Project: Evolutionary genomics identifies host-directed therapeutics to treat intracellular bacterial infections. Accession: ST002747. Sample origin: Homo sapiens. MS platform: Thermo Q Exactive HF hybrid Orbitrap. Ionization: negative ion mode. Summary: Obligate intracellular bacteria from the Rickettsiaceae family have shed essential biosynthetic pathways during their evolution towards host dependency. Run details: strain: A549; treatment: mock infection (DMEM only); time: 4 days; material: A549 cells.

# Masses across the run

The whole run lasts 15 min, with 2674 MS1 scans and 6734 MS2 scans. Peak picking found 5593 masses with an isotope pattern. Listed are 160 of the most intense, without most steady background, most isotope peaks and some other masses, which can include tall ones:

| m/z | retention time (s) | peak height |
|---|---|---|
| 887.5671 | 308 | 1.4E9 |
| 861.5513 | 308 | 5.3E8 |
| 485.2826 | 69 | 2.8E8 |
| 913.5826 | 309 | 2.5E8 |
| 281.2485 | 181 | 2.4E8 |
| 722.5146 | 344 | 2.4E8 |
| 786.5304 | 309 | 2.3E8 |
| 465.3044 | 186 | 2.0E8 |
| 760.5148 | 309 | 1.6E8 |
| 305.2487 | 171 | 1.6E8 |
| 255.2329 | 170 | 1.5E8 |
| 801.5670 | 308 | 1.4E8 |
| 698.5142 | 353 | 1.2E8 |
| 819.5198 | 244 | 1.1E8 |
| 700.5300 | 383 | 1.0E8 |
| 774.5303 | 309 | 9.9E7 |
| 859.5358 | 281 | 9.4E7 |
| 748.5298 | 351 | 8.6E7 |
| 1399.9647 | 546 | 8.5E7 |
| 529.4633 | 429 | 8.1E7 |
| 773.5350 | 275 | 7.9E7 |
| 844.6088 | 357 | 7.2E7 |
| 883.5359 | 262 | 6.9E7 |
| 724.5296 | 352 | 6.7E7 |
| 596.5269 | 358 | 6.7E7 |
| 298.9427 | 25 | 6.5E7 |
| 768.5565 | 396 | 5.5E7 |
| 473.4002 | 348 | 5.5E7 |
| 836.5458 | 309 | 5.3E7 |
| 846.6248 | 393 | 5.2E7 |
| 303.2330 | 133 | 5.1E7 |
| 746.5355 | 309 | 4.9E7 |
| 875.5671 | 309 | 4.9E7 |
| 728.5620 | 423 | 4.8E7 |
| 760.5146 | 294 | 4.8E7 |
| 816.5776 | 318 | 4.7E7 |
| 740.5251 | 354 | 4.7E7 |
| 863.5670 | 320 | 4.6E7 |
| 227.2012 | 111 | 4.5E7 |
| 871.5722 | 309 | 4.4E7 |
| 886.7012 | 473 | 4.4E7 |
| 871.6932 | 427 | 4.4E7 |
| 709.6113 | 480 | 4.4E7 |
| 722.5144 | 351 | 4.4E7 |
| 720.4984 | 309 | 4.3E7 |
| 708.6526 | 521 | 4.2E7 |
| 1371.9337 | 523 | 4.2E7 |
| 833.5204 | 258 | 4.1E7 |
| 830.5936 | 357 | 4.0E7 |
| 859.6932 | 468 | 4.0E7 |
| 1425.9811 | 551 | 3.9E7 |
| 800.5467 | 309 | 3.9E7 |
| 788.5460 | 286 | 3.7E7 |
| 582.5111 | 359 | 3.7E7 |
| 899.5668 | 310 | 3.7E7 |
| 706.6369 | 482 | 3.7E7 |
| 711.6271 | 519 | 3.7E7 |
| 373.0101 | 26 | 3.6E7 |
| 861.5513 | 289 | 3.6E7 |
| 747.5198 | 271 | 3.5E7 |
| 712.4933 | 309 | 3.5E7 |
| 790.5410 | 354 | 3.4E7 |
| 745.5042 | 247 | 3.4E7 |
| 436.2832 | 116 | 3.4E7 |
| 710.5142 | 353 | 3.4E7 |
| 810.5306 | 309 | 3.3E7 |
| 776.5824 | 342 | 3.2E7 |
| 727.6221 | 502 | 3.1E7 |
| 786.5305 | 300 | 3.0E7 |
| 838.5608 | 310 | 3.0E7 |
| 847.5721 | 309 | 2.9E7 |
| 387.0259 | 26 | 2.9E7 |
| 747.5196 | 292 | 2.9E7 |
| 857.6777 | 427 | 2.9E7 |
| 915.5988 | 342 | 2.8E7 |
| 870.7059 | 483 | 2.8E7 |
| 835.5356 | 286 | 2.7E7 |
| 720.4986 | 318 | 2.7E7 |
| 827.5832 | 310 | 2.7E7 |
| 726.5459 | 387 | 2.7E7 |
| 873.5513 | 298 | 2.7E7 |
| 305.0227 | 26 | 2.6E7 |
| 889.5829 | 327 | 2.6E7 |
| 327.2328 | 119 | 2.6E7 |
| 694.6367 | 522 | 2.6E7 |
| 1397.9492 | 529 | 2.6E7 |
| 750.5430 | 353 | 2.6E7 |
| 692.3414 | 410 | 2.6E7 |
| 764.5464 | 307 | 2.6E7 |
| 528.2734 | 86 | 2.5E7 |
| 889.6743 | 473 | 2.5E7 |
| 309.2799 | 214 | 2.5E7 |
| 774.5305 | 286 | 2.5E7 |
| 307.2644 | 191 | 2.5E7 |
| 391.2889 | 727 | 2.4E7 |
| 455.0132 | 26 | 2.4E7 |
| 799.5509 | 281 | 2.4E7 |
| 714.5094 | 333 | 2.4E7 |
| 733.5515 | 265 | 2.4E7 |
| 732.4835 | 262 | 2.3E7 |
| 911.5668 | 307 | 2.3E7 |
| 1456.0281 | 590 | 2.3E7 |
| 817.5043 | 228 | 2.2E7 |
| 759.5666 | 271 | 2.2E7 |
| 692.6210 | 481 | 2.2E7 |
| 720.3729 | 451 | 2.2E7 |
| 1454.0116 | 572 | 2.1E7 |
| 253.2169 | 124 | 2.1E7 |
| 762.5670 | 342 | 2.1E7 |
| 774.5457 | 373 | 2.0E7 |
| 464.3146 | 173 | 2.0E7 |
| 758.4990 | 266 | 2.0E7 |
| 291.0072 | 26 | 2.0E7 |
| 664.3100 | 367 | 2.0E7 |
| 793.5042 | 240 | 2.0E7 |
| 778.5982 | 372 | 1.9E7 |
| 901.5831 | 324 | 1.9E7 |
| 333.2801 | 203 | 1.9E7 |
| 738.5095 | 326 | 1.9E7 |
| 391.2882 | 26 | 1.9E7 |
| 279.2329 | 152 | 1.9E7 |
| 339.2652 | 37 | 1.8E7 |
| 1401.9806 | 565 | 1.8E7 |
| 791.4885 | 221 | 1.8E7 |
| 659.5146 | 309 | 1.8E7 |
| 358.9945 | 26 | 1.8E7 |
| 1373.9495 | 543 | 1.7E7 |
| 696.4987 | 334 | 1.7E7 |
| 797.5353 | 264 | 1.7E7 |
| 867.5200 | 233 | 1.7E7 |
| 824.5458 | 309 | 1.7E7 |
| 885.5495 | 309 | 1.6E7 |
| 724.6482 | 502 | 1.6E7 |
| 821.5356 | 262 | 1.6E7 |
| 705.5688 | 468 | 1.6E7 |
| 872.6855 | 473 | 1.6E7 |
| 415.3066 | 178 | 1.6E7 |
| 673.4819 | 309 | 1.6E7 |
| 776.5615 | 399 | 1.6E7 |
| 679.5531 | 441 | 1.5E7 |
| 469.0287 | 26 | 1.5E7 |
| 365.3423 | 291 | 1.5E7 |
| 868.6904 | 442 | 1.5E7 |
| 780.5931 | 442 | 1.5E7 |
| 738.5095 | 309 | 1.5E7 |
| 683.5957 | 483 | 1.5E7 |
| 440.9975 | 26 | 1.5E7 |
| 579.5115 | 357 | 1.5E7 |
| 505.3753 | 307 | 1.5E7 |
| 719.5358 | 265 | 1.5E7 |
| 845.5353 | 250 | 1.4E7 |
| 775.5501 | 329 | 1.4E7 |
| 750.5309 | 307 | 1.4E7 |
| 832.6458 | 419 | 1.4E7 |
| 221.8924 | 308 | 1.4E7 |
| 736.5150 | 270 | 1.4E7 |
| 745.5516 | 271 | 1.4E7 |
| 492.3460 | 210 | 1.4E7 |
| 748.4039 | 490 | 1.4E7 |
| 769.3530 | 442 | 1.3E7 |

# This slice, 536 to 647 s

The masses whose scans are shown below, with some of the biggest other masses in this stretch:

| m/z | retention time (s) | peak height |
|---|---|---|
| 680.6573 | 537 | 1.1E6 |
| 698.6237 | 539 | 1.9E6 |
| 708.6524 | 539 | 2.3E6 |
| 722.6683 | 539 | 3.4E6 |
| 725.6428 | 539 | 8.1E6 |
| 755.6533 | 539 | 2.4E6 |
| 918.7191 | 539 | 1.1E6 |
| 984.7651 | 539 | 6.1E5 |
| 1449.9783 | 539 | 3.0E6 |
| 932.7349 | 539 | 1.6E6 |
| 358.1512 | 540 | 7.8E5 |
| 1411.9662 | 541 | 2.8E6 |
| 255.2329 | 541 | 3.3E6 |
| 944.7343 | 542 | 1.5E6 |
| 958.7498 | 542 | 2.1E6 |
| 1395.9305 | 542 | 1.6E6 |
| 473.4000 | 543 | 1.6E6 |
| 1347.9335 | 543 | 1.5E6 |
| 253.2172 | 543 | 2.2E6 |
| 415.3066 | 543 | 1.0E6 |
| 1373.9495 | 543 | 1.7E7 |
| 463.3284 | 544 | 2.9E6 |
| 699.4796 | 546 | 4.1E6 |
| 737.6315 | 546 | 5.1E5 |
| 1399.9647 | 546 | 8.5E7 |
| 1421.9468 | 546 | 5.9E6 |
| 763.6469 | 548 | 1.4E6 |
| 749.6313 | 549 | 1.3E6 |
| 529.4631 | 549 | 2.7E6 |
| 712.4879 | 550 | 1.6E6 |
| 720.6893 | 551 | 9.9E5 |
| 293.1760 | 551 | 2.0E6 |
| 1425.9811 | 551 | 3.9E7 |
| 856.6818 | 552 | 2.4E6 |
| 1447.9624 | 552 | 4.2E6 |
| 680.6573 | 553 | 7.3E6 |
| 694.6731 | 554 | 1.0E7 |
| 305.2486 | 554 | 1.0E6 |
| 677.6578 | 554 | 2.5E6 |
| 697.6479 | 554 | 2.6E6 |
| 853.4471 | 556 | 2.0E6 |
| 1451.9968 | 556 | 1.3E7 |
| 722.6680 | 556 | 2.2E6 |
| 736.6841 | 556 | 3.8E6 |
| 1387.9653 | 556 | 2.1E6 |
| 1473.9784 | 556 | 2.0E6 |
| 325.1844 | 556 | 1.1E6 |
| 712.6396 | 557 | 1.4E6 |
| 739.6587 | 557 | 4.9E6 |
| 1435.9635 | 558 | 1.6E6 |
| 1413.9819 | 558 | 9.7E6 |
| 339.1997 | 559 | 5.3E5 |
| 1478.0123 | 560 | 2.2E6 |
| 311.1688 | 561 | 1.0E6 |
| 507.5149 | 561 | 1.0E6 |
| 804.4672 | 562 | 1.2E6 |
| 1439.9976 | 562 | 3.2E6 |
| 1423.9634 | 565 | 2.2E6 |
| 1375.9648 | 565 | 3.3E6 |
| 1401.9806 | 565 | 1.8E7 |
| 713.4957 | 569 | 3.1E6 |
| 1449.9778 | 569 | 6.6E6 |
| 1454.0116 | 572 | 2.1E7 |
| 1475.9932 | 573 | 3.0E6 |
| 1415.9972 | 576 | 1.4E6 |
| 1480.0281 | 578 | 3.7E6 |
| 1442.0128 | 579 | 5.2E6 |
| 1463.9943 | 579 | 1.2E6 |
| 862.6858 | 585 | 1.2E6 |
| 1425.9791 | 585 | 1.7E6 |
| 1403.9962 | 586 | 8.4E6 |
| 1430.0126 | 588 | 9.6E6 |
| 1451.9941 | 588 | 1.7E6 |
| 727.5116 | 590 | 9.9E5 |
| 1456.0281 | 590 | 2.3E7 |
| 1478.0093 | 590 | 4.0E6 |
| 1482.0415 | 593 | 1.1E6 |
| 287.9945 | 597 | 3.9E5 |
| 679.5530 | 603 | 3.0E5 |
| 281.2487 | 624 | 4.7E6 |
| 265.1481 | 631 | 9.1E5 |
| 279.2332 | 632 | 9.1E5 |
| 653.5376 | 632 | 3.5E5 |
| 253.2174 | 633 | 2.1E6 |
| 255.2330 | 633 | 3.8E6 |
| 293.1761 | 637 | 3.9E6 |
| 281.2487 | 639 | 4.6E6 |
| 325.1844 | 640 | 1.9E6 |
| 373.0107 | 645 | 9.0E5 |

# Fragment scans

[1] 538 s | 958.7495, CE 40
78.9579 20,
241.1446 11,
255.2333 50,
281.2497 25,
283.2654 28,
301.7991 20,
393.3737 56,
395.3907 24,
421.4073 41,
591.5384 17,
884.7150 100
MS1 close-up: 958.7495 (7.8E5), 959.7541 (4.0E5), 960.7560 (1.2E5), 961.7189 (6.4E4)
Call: Lipid: PC 44:1 (C52H102NO8P, [M+CH3COO]-).
Annotated peaks: m/z 393.3737 C26H49O2- | m/z 255.2333 C16H31O2- | m/z 241.1446 C13H21O4-

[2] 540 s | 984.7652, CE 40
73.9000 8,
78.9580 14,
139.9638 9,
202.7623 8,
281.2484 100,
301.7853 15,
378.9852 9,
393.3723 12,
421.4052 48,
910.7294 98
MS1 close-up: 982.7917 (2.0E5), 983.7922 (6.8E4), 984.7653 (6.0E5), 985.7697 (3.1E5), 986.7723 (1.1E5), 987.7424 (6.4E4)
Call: Tentatively the lipid PC 46:2 (C54H104NO8P, [M+CH3COO]-).
Annotated peaks: m/z 421.4052 C28H53O2- | m/z 393.3723 C26H49O2- | m/z 281.2484 C18H33O2-

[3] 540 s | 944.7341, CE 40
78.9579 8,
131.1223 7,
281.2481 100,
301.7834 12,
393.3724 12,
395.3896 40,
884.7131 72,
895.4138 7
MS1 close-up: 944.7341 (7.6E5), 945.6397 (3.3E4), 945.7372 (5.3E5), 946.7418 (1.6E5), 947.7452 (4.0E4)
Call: Elutes with scan 1, and the two masses fit one molecule, C52H102NO8P, as [M+CH3COO]- there and [M+HCOO]- here. Level 3: PC 18:1_26:0 | C52H102NO8P | [M+HCOO]-.
Annotated peaks: m/z 884.7131 C51H99NO8P- (loss of C2H4O2) | m/z 395.3896 C26H51O2- | m/z 393.3724 C26H49O2- | m/z 281.2481 C18H33O2-

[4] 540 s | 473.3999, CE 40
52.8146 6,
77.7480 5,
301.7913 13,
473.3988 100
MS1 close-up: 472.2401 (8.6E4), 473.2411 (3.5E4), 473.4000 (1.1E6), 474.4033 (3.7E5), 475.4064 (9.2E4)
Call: Ion formula probably C31H53O3-. A better scan would help confirm this.

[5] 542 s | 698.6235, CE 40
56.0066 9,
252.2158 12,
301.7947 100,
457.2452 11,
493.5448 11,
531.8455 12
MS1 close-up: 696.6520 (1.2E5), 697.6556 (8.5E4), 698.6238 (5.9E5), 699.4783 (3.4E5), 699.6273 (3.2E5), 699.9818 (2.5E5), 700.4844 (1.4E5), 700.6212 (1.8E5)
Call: Likely inorganic or metal-containing ion.

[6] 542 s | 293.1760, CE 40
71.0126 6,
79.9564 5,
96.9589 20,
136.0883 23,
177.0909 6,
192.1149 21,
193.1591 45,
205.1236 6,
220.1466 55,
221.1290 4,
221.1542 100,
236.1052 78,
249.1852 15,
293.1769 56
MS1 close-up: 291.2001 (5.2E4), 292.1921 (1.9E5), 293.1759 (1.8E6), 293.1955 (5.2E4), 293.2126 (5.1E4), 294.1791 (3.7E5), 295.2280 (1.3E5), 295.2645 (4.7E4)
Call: Formula only (level 4): ion C17H25O4-; adduct uncertain.
Annotated peaks: m/z 293.1769 C17H25O4- (precursor) | m/z 249.1852 C16H25O2- (loss of CO2) | m/z 236.1052 C13H16O4-• | m/z 221.1542 C14H21O2- (loss of C3H4O2) | m/z 220.1466 C14H20O2-• | m/z 205.1236 C13H17O2- (loss of C4H8O2) | m/z 193.1591 C13H21O- (loss of C4H4O3) | m/z 192.1149 C12H16O2-• | m/z 136.0883 C9H12O-•

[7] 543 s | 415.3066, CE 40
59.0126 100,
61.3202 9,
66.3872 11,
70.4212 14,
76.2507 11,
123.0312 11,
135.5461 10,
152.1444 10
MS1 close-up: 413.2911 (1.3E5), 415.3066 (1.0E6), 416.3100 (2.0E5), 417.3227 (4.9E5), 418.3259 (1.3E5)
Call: Ion formula probably C23H43O6-. A better scan would help confirm this.

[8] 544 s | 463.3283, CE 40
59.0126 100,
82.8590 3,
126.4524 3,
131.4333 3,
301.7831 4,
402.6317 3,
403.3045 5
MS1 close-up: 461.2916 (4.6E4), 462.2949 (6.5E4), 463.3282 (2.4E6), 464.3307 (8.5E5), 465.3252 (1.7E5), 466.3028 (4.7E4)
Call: Ion formula probably C24H47O8-. A better scan would help confirm this.

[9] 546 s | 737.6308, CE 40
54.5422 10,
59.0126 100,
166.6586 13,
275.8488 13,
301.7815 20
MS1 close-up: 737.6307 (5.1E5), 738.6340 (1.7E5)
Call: Ion formula probably C45H85O7-.

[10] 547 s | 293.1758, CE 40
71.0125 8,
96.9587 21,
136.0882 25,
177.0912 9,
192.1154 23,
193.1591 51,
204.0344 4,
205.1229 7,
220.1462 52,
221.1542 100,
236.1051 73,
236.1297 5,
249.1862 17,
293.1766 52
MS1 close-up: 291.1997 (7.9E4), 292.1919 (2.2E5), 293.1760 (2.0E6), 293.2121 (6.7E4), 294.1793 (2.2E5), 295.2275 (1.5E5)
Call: Formula only (level 4): ion C17H25O4-; adduct uncertain.
Annotated peaks: m/z 293.1766 C17H25O4- (precursor) | m/z 249.1862 C16H25O2- (loss of CO2) | m/z 236.1051 C13H16O4-• | m/z 221.1542 C14H21O2- (loss of C3H4O2) | m/z 220.1462 C14H20O2-• | m/z 205.1229 C13H17O2- (loss of C4H8O2) | m/z 193.1591 C13H21O- (loss of C4H4O3) | m/z 192.1154 C12H16O2-• | m/z 177.0912 C11H13O2- (loss of C6H12O2) | m/z 136.0882 C9H12O-•

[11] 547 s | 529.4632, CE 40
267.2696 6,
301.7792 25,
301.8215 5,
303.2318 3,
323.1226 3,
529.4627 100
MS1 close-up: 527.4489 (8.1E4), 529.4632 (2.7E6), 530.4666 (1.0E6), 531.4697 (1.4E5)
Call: Ion formula probably C35H61O3-. A better scan would help confirm this.

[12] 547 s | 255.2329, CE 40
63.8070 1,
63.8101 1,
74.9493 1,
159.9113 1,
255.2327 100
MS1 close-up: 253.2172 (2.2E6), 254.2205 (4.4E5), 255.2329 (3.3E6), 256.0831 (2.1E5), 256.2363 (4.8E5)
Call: Ion formula probably C16H31O2-. A better scan would help confirm this.

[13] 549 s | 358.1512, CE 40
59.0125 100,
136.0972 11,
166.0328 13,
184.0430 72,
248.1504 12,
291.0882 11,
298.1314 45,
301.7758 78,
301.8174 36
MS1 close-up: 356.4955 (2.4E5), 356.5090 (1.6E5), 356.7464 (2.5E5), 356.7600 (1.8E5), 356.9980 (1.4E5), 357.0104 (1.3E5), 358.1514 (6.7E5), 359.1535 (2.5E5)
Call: Ion formula probably C16H24NO8-. Much of the strong signal is not assigned to this ion.

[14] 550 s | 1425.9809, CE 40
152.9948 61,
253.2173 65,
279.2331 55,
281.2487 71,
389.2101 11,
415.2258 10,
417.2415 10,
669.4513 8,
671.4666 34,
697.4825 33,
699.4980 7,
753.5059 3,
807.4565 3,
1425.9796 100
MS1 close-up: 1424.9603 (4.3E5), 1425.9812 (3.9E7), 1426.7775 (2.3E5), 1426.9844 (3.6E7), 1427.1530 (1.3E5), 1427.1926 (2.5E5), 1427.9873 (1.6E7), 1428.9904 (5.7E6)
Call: Ion formula probably C79H143O17P2-. Likely class: Glycerophospholipids.
Annotated peaks: m/z 1425.9796 C79H143O17P2- (precursor) | m/z 417.2415 C21H38O6P- | m/z 415.2258 C21H36O6P- | m/z 389.2101 C19H34O6P- | m/z 281.2487 C18H33O2- | m/z 279.2331 C18H31O2- | m/z 253.2173 C16H29O2- | m/z 152.9948 C3H6O5P-

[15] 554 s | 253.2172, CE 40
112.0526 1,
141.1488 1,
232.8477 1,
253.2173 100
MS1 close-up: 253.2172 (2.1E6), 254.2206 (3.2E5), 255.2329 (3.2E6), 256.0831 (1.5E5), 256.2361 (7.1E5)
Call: Ion formula probably C16H29O2-. A better scan would help confirm this.

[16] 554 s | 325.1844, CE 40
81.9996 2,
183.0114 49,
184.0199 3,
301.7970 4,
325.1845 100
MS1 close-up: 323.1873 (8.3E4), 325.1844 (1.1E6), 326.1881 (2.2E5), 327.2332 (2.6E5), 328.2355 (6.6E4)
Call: Tentatively Dodecylbenzenesulfonic acid, CCCCCCCCCCCCc1ccc(S(=O)(=O)O)cc1 or a related isomer (C18H30O3S, [M-H]-).
Annotated peaks: m/z 325.1845 C18H29O3S- (precursor) | m/z 183.0114 C8H7O3S- (loss of C10H22)

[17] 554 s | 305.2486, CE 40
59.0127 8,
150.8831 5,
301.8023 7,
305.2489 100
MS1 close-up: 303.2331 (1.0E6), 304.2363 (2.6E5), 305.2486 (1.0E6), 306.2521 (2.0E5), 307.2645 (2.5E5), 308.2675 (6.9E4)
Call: Ion formula probably C20H33O2-. A better scan would help confirm this.

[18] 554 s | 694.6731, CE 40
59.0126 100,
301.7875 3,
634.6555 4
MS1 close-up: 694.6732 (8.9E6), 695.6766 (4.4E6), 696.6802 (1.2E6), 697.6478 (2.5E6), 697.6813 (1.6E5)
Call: Ion formula probably C44H88NO4-. A better scan would help confirm this.

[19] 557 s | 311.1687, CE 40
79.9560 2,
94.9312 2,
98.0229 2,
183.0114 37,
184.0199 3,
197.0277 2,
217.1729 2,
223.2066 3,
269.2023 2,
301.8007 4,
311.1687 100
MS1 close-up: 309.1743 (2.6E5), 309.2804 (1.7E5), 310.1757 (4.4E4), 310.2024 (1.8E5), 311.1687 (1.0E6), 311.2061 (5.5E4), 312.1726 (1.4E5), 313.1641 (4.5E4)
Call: Ion formula probably C17H27O3S-.
Chance of each structure for C17H28O3S [M-H]-: 4-undecan-3-ylbenzenesulfonic acid, CCCCCCCCC(CC)c1ccc(S(=O)(=O)O)cc1 6% | C11-LAS, CCCCCCC(CCCC)c1ccc(S(=O)(=O)O)cc1 6% | 4-undecan-2-ylbenzenesulfonic acid, CCCCCCCCCC(C)c1ccc(S(=O)(=O)O)cc1 6% | 4-undecan-4-ylbenzenesulfonic acid, CCCCCCCC(CCC)c1ccc(S(=O)(=O)O)cc1 (in silico) 3% | 4-undecan-6-ylbenzenesulfonic acid, CCCCCC(CCCCC)c1ccc(S(=O)(=O)O)cc1 3% | none of these 76%
Annotated peaks: m/z 311.1687 C17H27O3S- (precursor) | m/z 223.2066 C15H27O- (loss of C2O2S) | m/z 197.0277 C9H9O3S- (loss of C8H18) | m/z 183.0114 C8H7O3S- (loss of C9H20)

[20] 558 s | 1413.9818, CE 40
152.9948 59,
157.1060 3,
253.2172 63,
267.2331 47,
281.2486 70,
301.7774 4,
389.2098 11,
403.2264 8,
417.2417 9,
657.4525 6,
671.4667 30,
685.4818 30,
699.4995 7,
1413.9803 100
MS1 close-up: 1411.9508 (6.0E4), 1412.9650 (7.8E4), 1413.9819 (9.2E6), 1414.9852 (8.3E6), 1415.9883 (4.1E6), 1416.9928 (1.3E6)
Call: Tentatively the lipid CL 69:4 (C78H144O17P2, [M-H]-). A better scan would help confirm this.
Annotated peaks: m/z 1413.9803 C78H143O17P2- (precursor) | m/z 417.2417 C21H38O6P- | m/z 403.2264 C27H31O3- | m/z 389.2098 C19H34O6P- | m/z 281.2486 C18H33O2- | m/z 267.2331 C17H31O2- | m/z 253.2172 C16H29O2- | m/z 152.9948 C3H6O5P-

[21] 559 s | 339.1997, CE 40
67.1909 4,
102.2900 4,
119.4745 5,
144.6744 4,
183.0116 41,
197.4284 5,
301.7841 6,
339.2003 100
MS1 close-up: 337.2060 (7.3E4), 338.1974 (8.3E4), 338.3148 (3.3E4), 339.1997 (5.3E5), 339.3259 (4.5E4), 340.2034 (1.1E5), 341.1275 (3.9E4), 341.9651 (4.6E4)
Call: Ion C19H31O3S-, likely [M-H]- of C19H32O3S; structure open. A better scan would help confirm this.
Annotated peaks: m/z 339.2003 C19H31O3S- (precursor) | m/z 183.0116 C8H7O3S- (loss of C11H24)

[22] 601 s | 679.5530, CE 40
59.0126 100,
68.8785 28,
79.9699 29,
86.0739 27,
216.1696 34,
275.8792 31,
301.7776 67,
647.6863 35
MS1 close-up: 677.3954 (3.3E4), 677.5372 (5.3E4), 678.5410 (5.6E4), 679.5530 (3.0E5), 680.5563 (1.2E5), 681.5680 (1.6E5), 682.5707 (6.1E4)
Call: Ion formula probably C41H75O7-. Much of the strong signal is not assigned to this ion.

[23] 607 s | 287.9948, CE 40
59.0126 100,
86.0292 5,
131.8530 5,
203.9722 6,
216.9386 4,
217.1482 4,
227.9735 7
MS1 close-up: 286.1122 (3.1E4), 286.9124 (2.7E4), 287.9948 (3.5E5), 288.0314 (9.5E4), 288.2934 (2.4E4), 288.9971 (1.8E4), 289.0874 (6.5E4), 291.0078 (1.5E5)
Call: Formula candidates: C8H8N3O5P2-, score 0.26.

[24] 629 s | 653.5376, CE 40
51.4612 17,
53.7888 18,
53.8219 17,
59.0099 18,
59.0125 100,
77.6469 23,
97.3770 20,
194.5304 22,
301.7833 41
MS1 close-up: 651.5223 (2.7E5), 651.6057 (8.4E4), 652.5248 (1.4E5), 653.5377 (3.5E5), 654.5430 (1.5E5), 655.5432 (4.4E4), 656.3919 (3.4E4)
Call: Ion formula probably C39H73O7-. A better scan would help confirm this. Much of the strong signal is not assigned to this ion.

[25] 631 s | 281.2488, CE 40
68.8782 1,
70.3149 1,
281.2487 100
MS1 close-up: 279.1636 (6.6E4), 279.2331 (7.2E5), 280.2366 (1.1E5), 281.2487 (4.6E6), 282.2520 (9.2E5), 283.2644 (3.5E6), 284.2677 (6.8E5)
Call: Ion formula probably C18H33O2-. A better scan would help confirm this.

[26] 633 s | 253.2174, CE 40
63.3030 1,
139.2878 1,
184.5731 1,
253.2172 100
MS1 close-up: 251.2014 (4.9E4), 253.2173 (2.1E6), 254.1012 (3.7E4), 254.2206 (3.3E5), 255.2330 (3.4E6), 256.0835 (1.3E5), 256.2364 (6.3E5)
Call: Ion formula probably C16H29O2-. A better scan would help confirm this.

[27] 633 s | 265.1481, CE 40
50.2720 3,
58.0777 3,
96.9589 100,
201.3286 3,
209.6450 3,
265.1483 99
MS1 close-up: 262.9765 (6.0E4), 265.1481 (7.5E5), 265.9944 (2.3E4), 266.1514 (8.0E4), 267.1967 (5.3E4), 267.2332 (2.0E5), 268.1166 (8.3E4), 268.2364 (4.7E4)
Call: Ion formula probably C12H25O4S-. A better scan would help confirm this.

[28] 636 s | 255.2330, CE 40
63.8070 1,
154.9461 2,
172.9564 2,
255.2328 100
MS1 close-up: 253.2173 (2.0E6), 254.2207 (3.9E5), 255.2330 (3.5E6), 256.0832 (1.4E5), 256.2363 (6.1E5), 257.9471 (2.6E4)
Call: Ion C16H31O2-, likely [M-H]- of C16H32O2; structure open.

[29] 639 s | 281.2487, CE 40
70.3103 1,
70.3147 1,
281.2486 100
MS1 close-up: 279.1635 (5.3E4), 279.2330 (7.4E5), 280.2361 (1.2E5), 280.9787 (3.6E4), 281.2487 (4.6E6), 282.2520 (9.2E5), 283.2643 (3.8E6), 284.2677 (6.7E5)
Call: Ion formula probably C18H33O2-. A better scan would help confirm this.

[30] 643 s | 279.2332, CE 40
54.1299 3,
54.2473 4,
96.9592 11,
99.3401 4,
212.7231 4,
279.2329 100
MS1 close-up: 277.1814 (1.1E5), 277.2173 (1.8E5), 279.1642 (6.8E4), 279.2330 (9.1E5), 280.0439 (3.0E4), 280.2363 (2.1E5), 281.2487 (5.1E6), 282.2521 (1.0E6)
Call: Ion formula probably C18H31O2-. A better scan would help confirm this.

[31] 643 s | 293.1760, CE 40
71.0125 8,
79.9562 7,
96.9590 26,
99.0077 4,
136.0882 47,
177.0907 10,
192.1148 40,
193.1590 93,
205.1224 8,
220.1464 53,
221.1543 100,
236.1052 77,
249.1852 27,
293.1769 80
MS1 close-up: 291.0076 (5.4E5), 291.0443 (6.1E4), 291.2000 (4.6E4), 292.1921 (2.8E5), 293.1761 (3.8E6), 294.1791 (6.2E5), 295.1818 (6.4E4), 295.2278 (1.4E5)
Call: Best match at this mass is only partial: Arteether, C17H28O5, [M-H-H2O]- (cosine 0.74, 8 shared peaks). Formula candidates: C17H25O4-, score 0.92. Under C17H25O4-: fragments: 249.1852 C16H25O2-, 221.1543 C14H21O2-, 205.1224 C13H17O2-, 193.1590 C13H21O-, 99.0077 C4H3O3-. Losses from the precursor: CO2 to 249.1852.

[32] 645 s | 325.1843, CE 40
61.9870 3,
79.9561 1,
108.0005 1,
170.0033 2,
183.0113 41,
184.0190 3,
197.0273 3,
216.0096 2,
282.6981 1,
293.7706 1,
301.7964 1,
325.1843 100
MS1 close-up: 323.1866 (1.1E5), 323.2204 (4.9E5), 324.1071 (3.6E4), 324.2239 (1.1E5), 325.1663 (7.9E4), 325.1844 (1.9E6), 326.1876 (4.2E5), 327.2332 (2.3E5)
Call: Tentatively 4-dodecan-6-ylbenzenesulfonic acid, CCCCCCC(CCCCC)c1ccc(S(=O)(=O)O)cc1 or a related isomer (C18H30O3S, [M-H]-). Likely class: Benzene and substituted derivatives.
Annotated peaks: m/z 325.1843 C18H29O3S- (precursor) | m/z 197.0273 C9H9O3S- (loss of C9H20) | m/z 183.0113 C8H7O3S- (loss of C10H22)

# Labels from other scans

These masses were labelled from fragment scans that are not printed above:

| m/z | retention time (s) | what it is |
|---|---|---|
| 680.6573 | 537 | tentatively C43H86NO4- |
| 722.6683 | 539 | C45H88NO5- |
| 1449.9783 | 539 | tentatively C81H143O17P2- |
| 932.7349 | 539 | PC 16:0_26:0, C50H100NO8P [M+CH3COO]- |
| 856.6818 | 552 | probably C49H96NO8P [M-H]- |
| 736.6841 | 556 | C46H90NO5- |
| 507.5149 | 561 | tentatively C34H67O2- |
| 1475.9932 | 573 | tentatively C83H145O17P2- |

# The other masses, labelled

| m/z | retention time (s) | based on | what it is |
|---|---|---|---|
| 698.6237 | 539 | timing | probably [M+Cl]- of the molecule that gives 722.6683 (C43H85NO3) |
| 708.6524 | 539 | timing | probably [M+HCOO]- of the molecule that gives 722.6683 (C43H85NO3) |
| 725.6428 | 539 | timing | probably [M+NO3]- of the molecule that gives 722.6683 (C43H85NO3) |
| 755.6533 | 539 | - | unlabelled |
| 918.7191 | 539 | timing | probably [M+HCOO]- of the molecule that gives 932.7349 (PC 16:0_26:0) |
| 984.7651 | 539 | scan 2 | tentatively PC 46:2, C54H104NO8P [M+CH3COO]- |
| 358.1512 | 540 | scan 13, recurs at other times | tentatively C16H24NO8- (the spectrum may be mixed) (perhaps background, or a peak's tail) |
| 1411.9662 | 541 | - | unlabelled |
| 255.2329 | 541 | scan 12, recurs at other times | tentatively C16H31O2- (perhaps background, or a peak's tail) |
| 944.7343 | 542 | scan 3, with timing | probably [M+HCOO]- of the molecule that gives 958.7498 (PC 44:1) |
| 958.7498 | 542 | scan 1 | PC 44:1, C52H102NO8P [M+CH3COO]- |
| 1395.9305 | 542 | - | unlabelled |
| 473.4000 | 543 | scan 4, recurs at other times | tentatively C31H53O3- (perhaps background, or a peak's tail) |
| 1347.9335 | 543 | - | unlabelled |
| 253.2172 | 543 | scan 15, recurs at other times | tentatively C16H29O2- (perhaps background, or a peak's tail) |
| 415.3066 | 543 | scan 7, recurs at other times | tentatively C23H43O6- (perhaps background, or a peak's tail) |
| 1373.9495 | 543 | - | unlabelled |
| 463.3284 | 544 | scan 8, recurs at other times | tentatively C24H47O8- (perhaps background, or a peak's tail) |
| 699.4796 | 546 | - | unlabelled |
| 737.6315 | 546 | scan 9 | tentatively C45H85O7- |
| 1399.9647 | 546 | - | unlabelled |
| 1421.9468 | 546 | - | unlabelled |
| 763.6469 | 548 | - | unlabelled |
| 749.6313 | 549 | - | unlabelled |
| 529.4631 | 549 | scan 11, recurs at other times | tentatively C35H61O3- (perhaps background, or a peak's tail) |
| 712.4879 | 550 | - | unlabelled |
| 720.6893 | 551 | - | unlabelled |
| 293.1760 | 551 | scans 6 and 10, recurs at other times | C17H25O4- (perhaps background, or a peak's tail) |
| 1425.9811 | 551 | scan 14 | tentatively C79H143O17P2- |
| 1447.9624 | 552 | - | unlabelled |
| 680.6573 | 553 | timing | probably [M+HCOO]- of the molecule that gives 694.6731 (tentatively C42H85NO2) |
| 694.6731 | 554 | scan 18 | tentatively C44H88NO4-, which with 680.6573 and 697.6479 fits [M+CH3COO]- of C42H85NO2 |
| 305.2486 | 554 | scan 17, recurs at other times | tentatively C20H33O2- (perhaps background, or a peak's tail) |
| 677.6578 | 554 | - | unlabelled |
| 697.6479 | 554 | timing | probably [M+NO3]- of the molecule that gives 694.6731 (tentatively C42H85NO2) |
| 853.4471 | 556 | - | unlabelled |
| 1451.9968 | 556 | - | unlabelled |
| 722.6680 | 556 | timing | probably [M+HCOO]- of the molecule that gives 736.6841 (C44H87NO3) |
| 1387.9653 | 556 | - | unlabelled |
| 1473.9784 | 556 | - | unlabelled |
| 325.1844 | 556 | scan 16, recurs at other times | tentatively Dodecylbenzenesulfonic acid or an isomer, C18H30O3S [M-H]-, usually a lab contaminant (perhaps background, or a peak's tail) |
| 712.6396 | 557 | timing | probably [M+Cl]- of the molecule that gives 736.6841 (C44H87NO3) |
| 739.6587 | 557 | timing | probably [M+NO3]- of the molecule that gives 736.6841 (C44H87NO3) |
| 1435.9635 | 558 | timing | probably [M+Na-2H]- of the molecule that gives 1413.9819 (tentatively CL 69:4) |
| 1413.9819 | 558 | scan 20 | tentatively CL 69:4, C78H144O17P2 [M-H]- |
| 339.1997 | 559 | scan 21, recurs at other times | probably C19H32O3S [M-H]- (perhaps background, or a peak's tail) |
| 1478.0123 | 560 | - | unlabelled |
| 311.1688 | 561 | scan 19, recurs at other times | tentatively C17H27O3S- (perhaps background, or a peak's tail) |
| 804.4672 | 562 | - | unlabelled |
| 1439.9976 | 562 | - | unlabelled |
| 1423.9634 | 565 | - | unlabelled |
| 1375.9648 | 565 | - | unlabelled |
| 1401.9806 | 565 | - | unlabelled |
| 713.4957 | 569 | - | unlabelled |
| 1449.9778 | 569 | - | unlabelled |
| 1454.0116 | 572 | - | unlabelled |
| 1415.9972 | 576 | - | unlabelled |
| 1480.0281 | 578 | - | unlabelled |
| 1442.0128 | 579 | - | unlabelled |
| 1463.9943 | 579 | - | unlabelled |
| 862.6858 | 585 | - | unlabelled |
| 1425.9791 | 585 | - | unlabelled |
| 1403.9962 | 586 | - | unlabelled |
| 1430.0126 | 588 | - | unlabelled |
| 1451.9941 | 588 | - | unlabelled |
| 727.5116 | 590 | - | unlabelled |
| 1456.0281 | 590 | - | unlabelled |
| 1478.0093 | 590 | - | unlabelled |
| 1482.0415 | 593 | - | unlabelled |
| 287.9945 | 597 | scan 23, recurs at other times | unlabelled (perhaps background, or a peak's tail) |
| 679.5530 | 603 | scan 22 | tentatively C41H75O7- (the spectrum may be mixed) |
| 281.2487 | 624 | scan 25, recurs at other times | tentatively C18H33O2- (perhaps background, or a peak's tail) |
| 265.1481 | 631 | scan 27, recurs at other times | tentatively C12H25O4S- (perhaps background, or a peak's tail) |
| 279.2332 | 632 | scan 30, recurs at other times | tentatively C18H31O2- (perhaps background, or a peak's tail) |
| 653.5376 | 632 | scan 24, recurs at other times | tentatively C39H73O7- (the spectrum may be mixed) (perhaps background, or a peak's tail) |
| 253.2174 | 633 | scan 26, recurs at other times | tentatively C16H29O2- (perhaps background, or a peak's tail) |
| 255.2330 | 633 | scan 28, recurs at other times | probably C16H32O2 [M-H]- (perhaps background, or a peak's tail) |
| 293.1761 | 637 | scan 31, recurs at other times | unlabelled (perhaps background, or a peak's tail) |
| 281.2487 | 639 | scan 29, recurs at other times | tentatively C18H33O2- (perhaps background, or a peak's tail) |
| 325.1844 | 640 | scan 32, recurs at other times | tentatively 4-dodecan-6-ylbenzenesulfonic acid or an isomer, C18H30O3S [M-H]-, usually a lab contaminant (perhaps background, or a peak's tail) |
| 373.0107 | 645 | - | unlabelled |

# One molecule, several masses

- At 539 s, 4 masses probably come from one molecule, C43H85NO3: 722.6683 [M+CH3COO]-, 708.6524 [M+HCOO]-, 698.6237 [M+Cl]- and 725.6428 [M+NO3]-.
- At 539 s, 2 masses probably come from one molecule, PC 16:0_26:0 (C50H100NO8P): 932.7349 [M+CH3COO]- and 918.7191 [M+HCOO]-.
- At 542 s, 2 masses probably come from one molecule, PC 44:1 (C52H102NO8P): 958.7498 [M+CH3COO]- and 944.7343 [M+HCOO]-.
- At 554 s, 3 masses probably come from one molecule, C42H85NO2: 694.6731 [M+CH3COO]-, 680.6573 [M+HCOO]- and 697.6479 [M+NO3]-.
- At 556 s, 4 masses probably come from one molecule, C44H87NO3: 736.6841 [M+CH3COO]-, 722.6680 [M+HCOO]-, 712.6396 [M+Cl]- and 739.6587 [M+NO3]-.
- At 558 s, 2 masses probably come from one molecule, tentatively CL 69:4 (C78H144O17P2): 1413.9819 [M-H]- and 1435.9635 [M+Na-2H]-.